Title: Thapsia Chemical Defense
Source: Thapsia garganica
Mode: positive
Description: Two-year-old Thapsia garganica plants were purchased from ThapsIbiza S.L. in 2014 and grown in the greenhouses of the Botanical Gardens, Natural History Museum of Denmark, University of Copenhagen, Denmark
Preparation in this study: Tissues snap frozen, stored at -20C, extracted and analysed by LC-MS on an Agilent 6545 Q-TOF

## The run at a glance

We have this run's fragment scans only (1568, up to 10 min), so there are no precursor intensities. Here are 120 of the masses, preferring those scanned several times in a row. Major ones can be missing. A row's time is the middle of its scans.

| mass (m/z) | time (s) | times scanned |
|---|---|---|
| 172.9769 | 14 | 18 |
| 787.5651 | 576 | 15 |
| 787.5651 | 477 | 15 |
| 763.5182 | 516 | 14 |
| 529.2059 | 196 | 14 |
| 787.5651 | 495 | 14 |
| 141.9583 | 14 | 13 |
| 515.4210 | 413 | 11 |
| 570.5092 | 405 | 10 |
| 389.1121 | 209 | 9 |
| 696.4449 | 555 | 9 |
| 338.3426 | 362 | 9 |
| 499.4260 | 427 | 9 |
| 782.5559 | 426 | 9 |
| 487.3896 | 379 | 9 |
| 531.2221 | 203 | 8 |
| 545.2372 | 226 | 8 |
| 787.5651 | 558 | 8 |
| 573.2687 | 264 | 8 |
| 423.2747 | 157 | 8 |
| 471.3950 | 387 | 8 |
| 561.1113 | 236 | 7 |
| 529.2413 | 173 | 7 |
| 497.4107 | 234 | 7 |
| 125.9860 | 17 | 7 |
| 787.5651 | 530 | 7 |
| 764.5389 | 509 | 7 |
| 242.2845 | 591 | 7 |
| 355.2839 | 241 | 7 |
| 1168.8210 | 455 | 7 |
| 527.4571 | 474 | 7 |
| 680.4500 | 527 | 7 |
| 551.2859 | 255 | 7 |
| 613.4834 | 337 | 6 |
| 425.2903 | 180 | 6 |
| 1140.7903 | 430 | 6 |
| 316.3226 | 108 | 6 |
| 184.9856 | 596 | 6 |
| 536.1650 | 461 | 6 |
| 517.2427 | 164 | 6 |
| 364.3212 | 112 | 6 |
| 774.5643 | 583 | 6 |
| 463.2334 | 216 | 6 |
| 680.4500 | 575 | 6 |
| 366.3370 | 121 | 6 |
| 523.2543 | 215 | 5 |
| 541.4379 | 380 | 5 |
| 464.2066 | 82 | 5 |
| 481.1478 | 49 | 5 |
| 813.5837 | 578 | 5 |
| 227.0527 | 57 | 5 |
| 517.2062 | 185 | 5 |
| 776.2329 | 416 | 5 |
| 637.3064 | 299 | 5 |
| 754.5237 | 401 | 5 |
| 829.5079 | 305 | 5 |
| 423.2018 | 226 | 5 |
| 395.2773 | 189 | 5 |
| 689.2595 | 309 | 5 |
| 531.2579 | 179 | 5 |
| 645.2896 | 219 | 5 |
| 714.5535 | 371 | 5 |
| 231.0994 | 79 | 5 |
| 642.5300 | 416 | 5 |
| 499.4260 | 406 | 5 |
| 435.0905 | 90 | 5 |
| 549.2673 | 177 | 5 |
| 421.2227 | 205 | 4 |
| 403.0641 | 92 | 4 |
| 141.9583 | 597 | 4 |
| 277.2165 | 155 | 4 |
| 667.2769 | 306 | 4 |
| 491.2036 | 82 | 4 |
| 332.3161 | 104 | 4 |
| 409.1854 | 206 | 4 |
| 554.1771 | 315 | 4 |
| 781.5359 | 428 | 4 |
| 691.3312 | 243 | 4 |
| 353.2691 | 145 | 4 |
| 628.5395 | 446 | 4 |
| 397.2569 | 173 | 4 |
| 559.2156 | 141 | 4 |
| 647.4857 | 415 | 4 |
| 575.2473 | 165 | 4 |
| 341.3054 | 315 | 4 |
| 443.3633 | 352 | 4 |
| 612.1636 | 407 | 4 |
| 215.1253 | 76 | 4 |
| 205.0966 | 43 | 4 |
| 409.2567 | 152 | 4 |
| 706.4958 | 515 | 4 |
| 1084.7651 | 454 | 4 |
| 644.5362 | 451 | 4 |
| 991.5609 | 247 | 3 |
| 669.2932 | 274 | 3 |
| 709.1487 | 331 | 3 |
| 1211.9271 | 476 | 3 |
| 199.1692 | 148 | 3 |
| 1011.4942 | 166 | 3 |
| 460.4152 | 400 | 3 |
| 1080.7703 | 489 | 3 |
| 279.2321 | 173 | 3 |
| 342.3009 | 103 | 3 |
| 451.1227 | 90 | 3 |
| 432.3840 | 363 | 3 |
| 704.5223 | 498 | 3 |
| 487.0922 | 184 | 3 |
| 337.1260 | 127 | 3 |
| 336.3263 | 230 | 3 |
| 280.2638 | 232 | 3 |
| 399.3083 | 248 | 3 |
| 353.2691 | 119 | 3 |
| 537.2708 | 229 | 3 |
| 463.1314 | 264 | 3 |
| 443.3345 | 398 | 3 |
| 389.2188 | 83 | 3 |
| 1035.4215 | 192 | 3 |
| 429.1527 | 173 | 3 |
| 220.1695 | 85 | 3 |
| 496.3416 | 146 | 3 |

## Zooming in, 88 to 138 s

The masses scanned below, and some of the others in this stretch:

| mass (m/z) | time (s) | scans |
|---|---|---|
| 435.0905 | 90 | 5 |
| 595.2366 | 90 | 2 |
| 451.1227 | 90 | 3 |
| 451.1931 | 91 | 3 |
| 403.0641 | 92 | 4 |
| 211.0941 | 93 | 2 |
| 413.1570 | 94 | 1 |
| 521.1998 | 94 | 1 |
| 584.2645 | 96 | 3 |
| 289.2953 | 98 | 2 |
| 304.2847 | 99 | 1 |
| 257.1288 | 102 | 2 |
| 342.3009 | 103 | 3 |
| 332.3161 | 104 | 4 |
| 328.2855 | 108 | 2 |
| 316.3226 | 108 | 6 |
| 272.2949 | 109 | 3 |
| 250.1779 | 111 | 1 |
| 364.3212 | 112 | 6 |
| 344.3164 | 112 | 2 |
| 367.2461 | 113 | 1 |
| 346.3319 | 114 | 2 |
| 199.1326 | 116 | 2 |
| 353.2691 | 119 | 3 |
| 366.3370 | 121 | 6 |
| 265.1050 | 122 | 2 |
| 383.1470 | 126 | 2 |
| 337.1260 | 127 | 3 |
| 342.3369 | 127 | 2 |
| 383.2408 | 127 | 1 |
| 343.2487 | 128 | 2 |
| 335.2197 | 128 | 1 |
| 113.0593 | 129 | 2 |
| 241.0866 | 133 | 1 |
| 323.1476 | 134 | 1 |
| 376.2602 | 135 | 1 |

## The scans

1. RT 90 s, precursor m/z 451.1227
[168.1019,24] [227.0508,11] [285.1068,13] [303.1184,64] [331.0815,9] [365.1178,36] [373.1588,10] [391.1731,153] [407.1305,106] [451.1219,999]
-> Composition C19H24NaO11+; not identified further. A better scan would help confirm this.

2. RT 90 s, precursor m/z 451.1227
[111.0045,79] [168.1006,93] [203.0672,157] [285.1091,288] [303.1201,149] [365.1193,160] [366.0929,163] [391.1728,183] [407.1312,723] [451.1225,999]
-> Best ion formula, uncertain: C19H24NaO11+. A better scan would help confirm this.

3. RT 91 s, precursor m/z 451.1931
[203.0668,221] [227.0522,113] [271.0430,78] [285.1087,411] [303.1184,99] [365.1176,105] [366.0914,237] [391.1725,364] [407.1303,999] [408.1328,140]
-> Best ion formula, uncertain: C21H32NaO9+. A better scan would help confirm this.

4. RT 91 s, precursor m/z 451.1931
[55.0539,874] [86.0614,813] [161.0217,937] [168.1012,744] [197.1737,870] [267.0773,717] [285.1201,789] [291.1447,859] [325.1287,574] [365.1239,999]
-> Best ion formula, uncertain: C21H32NaO9+. A better scan would help confirm this.

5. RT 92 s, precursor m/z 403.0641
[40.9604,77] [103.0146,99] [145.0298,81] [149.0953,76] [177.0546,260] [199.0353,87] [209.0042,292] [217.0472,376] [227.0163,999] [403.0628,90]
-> Best ion formula, uncertain: C17H16NaO10+.

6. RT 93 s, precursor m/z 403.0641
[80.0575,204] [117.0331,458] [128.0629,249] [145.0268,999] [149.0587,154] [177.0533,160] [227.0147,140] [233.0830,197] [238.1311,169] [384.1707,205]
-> Composition C17H16NaO10+; not identified further. A better scan would help confirm this.

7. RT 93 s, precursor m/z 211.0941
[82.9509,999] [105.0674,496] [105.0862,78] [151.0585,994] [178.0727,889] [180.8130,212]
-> Best ion formula, uncertain: C9H16NaO4+. A better scan would help confirm this. Much of the strong signal is not assigned to this ion.

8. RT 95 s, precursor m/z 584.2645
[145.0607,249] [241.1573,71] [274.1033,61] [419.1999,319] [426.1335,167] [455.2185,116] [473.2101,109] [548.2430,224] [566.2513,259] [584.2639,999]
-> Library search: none. No confident formula. Precursor loses H2O to 566.2513, 2 H2O to 548.2430. Low-mass fragments fit 145.0607 C5H9N2O3+.

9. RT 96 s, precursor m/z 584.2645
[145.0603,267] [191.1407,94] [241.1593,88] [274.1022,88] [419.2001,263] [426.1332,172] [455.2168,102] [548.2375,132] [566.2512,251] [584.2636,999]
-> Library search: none. No confident formula. Precursor loses H2O to 566.2512. Low-mass fragments fit 145.0603 C5H9N2O3+.

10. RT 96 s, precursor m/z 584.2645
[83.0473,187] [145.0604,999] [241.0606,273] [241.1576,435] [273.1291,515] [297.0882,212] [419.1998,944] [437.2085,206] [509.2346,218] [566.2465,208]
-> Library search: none. No confident formula. Low-mass fragments fit 145.0604 C5H9N2O3+.

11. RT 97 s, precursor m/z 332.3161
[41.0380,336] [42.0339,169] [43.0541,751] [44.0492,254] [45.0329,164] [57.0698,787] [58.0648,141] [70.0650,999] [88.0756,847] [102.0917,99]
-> Composition C19H42NO3+; not identified further. Class: Organonitrogen compounds.

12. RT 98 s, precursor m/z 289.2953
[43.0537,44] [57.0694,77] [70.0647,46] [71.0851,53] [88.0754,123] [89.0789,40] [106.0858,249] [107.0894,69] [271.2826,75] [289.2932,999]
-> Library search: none. No confident formula. Low-mass fragments fit 88.0754 C4H10NO+, 71.0851 C5H11+, 70.0647 C4H8N+, 57.0694 C4H9+, 43.0537 C3H7+.

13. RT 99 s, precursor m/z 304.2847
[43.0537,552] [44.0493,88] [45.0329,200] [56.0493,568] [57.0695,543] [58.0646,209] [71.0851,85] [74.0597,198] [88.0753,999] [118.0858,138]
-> Assigned product ions: 88.0753 C4H10NO+, 57.0695 C4H9+, 56.0493 C3H6N+, 43.0537 C3H7+. Composition C17H38NO3+; not identified further. Class: Organonitrogen compounds.
Possible structures (probability):
- dodecyl-bis(2-hydroxyethyl)-(hydroxymethyl)azanium, CCCCCCCCCCCC[N+](CO)(CCO)CCO as [M]+ (18%)
- N,N-bis(2-hydroxyethyl)tridecan-1-amine oxide, CCCCCCCCCCCCC[N+]([O-])(CCO)CCO as [M+H]+ (5%)
- CCCCCCCCCCCCO[N+](C)(CCO)CCO as [M]+ (in silico) (4%)
- other (73%)

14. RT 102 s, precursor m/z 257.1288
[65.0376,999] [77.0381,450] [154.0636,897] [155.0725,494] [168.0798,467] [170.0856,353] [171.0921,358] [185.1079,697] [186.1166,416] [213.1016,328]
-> Composition C15H17N2O2+; not identified further.

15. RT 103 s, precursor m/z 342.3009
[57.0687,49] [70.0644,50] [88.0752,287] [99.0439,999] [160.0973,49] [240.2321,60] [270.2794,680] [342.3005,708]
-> Composition C20H40NO3+; not identified further.

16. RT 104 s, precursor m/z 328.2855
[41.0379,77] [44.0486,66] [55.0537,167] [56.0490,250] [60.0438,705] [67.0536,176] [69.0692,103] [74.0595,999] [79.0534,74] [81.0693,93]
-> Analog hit: 3-hydroxyhexadecanoyl serine | CCCCCCCCCCCCCC(O)CC(=O)NC(CO)C(=O)O | [M+H]+ | delta -31.9898 | -O2. Ion C19H38NO3+, neutral C19H37NO3. The scaffold is a hypothesis.

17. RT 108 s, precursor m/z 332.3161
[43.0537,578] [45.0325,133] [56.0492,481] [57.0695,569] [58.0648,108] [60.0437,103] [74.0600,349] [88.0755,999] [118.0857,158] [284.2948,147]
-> Assigned product ions: 88.0755 C4H10NO+, 57.0695 C4H9+, 43.0537 C3H7+. C19H42NO3+; most likely C19H41NO3 as [M+H]+. No structure assigned. Class: Organonitrogen compounds.
Possible structures for C19H41NO3 [M+H]+ (probability):
- CCCCCCCCCCCCCCC[N+]([O-])(CCO)CCO (in silico) (16%)
- other (84%)

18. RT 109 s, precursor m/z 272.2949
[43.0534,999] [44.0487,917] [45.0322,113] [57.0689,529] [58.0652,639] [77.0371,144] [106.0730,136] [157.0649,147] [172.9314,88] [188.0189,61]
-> C17H38NO+; most likely C17H37NO as [M+H]+. No structure assigned.

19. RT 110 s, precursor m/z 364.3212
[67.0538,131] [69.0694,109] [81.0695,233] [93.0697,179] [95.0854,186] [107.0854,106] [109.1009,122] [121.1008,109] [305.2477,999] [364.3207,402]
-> Assigned ions: 305.2477 C20H33O2+, 81.0695 C6H9+. C23H42NO2+; most likely C23H42NO2 as [M]+. No structure assigned. Class: Organonitrogen compounds.

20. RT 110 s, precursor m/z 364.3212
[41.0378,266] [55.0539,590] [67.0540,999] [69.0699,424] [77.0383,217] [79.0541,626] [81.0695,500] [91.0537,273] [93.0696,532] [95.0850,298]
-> C23H42NO2+; most likely C23H42NO2 as [M]+. No structure assigned. Class: Organonitrogen compounds.

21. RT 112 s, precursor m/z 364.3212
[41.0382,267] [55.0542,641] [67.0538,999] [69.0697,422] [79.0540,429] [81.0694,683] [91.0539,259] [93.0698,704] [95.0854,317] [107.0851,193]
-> C23H42NO2+; most likely C23H42NO2 as [M]+. No structure assigned. Class: Organonitrogen compounds.

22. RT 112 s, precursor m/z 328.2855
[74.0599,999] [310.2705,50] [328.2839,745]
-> C19H38NO3+; most likely C19H37NO3 as [M+H]+. No structure assigned. A better scan would help confirm this.

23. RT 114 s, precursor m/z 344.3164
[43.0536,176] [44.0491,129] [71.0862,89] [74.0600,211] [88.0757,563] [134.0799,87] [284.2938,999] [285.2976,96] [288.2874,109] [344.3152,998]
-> Fragments: 284.2938 C18H38NO+, 88.0757 C4H10NO+. C20H42NO3+; most likely C20H41NO3 as [M+H]+. No structure assigned.

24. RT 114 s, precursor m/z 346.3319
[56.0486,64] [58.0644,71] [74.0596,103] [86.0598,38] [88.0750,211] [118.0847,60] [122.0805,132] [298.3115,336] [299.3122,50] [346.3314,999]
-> Assigned product ions: 122.0805 C4H12NO3+, 88.0750 C4H10NO+, 74.0596 C3H8NO+, 58.0644 C3H8N+. Composition C20H44NO3+; not identified further. Class: Organonitrogen compounds.

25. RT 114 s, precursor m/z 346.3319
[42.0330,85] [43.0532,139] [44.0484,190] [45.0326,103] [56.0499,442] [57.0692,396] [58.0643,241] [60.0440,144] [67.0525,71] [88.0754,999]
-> C20H44NO3+; most likely C20H43NO3 as [M+H]+. No structure assigned.

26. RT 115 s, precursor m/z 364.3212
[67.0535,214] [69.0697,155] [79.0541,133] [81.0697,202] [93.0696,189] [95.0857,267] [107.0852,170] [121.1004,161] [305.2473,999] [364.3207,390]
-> C23H42NO2+; most likely C23H42NO2 as [M]+. No structure assigned. Class: Organonitrogen compounds.

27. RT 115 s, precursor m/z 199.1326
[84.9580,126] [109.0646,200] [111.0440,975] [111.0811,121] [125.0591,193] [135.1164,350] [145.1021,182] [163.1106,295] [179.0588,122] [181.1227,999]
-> Peaks explained: 181.1227 C11H17O2+, 163.1106 C11H15O+, 135.1164 C10H15+, 111.0440 C6H7O2+. C11H19O3+; most likely C11H18O3 as [M+H]+. No structure assigned.

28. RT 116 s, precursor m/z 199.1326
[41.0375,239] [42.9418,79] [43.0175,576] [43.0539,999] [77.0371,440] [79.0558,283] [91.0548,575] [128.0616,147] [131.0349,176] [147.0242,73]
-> C11H19O3+; most likely C11H18O3 as [M+H]+. No structure assigned. A better scan would help confirm this.

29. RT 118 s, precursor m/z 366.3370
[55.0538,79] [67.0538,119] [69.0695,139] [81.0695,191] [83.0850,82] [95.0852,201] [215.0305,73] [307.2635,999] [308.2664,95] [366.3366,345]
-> A weak lead: FA 18:2 ester of choline, C23H44NO2, [M]+.

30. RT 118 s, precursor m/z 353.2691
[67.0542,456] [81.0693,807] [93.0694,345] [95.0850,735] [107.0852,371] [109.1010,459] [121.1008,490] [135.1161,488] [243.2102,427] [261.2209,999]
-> Peaks explained: 261.2209 C18H29O+, 81.0693 C6H9+. A weak lead: MG 18:3, C21H36O4, [M+H]+.

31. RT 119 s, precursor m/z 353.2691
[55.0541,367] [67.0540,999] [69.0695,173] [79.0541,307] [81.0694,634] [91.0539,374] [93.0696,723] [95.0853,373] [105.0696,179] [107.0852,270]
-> Peaks explained: 93.0696 C7H9+, 91.0539 C7H7+, 81.0694 C6H9+, 67.0540 C5H7+. Probably MG 18:3, C21H36O4, as [M+H]+.

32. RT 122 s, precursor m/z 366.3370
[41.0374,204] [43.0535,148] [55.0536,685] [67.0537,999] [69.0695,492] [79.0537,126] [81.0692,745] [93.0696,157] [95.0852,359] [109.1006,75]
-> Fragment formulas: 81.0692 C6H9+, 67.0537 C5H7+, 55.0536 C4H7+. C23H44NO2+; most likely C23H44NO2 as [M]+. No structure assigned.

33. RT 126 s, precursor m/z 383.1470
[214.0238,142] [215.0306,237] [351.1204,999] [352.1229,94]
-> C20H24NaO6+; most likely C20H24O6 as [M+Na]+. No structure assigned.

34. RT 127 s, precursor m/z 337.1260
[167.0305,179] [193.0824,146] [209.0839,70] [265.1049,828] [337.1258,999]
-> Fragments: 265.1049 C12H18NaO5+, 193.0824 C9H14NaO3+, 167.0305 C6H8NaO4+. C15H22NaO7+; most likely C15H22O7 as [M+Na]+. No structure assigned.

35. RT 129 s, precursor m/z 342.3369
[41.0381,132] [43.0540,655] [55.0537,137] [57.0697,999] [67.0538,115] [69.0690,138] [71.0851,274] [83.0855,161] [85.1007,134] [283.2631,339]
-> Tentatively hexadecanoylcholine, CCCCCCCCCCCCCCCC(=O)OCC[N+](C)(C)C or a related isomer (C21H44NO2, [M]+).

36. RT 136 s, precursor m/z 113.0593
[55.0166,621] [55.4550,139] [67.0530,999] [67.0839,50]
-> Composition C6H9O2+; not identified further. A better scan would help confirm this.

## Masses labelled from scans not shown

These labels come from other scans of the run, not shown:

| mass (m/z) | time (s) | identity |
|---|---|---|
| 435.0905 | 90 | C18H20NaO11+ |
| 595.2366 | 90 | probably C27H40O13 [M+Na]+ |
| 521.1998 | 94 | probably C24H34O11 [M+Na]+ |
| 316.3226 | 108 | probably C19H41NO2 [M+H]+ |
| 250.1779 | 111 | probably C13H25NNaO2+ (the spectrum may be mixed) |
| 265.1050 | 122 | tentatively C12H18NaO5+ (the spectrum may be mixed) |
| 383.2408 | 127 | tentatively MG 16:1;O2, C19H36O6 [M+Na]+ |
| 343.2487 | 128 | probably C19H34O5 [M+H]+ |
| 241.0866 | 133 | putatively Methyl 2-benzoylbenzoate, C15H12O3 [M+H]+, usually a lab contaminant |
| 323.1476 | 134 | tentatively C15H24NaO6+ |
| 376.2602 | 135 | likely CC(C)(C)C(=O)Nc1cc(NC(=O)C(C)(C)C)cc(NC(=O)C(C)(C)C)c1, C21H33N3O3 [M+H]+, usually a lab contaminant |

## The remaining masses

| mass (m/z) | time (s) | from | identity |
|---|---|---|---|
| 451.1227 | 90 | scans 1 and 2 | probably C19H24NaO11+ |
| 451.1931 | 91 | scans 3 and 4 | tentatively C21H32NaO9+ |
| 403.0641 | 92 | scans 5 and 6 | tentatively C17H16NaO10+ |
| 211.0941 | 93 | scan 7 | tentatively C9H16NaO4+ (the spectrum may be mixed) |
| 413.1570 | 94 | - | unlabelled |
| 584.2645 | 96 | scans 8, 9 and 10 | unlabelled |
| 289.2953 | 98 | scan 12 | unlabelled |
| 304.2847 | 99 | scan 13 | C17H38NO3+ |
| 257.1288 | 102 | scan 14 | C15H17N2O2+ |
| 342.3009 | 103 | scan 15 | C20H40NO3+ |
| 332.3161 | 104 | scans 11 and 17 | probably C19H41NO3 [M+H]+ |
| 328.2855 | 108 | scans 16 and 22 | probably C19H37NO3 [M+H]+ |
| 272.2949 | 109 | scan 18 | probably C17H37NO [M+H]+ |
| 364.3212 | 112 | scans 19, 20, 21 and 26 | probably C23H42NO2 [M]+ |
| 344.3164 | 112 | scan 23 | probably C20H41NO3 [M+H]+ |
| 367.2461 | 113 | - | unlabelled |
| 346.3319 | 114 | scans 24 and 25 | probably C20H43NO3 [M+H]+ |
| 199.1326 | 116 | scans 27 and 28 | probably C11H18O3 [M+H]+ |
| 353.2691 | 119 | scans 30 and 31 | likely MG 18:3, C21H36O4 [M+H]+ |
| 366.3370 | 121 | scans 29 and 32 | tentatively FA 18:2 ester of choline, C23H44NO2 [M]+ |
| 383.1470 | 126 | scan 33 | probably C20H24O6 [M+Na]+ |
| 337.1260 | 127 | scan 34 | probably C15H22O7 [M+Na]+ |
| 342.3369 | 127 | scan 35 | tentatively hexadecanoylcholine or an isomer, C21H44NO2 [M]+ |
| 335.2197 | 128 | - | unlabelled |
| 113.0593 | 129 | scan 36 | probably C6H9O2+ |